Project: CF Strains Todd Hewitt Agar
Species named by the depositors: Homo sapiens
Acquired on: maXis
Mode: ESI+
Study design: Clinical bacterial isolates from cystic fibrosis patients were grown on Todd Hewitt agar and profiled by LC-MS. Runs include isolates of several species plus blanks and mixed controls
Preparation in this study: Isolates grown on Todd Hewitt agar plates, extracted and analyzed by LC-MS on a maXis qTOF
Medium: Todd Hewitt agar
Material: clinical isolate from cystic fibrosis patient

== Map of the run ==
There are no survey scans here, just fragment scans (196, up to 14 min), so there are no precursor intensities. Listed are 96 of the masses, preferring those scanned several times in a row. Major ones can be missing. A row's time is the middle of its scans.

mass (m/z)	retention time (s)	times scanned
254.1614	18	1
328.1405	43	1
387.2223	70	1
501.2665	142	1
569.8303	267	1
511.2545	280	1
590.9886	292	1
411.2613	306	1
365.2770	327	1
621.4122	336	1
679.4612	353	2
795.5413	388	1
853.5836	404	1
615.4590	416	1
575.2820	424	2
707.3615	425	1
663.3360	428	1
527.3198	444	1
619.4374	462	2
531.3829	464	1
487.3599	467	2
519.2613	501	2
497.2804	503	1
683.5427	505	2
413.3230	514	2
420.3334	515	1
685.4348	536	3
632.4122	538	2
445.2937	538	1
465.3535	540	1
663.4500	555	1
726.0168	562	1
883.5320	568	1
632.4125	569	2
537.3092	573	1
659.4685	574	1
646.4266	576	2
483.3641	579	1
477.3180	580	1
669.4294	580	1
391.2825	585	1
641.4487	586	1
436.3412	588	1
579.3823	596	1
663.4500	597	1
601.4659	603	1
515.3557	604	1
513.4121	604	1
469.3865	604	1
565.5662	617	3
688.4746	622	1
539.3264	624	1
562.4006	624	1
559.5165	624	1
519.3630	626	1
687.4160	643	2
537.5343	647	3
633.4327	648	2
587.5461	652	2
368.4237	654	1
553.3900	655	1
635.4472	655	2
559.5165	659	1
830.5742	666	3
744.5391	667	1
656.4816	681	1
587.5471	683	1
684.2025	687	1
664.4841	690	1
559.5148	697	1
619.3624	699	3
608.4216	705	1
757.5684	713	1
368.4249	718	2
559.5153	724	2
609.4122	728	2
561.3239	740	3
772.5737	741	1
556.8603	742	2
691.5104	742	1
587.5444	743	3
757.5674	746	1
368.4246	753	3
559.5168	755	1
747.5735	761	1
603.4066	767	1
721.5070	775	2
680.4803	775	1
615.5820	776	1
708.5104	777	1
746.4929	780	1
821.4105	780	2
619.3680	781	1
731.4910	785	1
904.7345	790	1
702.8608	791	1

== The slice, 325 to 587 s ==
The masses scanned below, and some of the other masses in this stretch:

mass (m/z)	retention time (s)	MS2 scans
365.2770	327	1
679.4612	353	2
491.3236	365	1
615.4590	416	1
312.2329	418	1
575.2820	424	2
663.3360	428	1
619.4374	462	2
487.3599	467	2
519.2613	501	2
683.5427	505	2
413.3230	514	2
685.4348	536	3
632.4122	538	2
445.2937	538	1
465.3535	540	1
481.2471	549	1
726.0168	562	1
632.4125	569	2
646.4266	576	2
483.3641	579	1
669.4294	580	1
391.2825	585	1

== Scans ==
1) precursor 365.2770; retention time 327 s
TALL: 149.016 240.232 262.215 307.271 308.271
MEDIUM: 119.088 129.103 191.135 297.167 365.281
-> [M+Na]+ of C19H38N2O3; a weak lead is Lauramidopropyl betaine, CCCCCCCCCCCC(=O)NCCC[N+](C)(C)CC(=O)[O-] or something close to it.

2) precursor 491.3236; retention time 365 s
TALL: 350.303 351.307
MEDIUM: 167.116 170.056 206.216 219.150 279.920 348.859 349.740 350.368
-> Neutral losses: C2H8NO4P to 350.303.

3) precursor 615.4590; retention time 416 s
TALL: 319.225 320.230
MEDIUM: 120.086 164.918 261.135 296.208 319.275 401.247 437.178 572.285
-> Best ion formula, uncertain: C36H64NaO6+. This spectrum alone may not be enough to confirm it.

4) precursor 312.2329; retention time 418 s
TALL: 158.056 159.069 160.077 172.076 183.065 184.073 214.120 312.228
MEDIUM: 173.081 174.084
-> The ion is C21H30NO+. Some main peaks are unassigned, so the spectrum may be mixed.

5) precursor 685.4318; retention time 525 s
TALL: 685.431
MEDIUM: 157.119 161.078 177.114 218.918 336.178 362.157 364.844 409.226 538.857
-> The ion is C42H63NaO4P+. Another ion of the same compound would help confirm this.

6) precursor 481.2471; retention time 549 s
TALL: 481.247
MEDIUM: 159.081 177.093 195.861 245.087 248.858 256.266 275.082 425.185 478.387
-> Neutral losses: C4H8 to 425.185.

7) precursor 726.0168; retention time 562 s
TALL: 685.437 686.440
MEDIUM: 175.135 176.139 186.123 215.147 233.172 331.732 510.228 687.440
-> Not annotated.

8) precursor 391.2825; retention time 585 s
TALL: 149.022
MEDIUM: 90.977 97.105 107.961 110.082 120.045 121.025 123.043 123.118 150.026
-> [M+H]+ of C24H38O4; a weak lead is Diisooctyl phthalate, CC(C)CCCCCOC(=O)c1ccccc1C(=O)OCCCCCC(C)C or something close to it. Class: Benzene and substituted derivatives.
Peaks: 123.043 C7H7O2+ | 123.118 C9H15+ | 149.022 C8H5O3+

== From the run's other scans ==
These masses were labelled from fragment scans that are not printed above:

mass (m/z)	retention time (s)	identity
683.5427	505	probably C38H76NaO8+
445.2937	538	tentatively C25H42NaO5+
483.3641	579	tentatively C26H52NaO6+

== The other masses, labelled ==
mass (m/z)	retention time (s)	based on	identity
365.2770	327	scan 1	tentatively Lauramidopropyl betaine or an isomer, C19H38N2O3 [M+Na]+, usually a lab contaminant
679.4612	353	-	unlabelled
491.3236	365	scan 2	unlabelled
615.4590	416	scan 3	tentatively C36H64NaO6+
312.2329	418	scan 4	probably C21H30NO+ (the spectrum may be mixed)
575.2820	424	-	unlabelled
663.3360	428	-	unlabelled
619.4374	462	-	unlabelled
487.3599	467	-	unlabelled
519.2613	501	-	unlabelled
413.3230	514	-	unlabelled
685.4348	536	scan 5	probably C42H63NaO4P+
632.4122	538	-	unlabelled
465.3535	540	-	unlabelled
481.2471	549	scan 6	unlabelled
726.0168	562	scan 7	unlabelled
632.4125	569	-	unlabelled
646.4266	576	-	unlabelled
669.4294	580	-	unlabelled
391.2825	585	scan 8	tentatively Diisooctyl phthalate or an isomer, C24H38O4 [M+H]+, usually a lab contaminant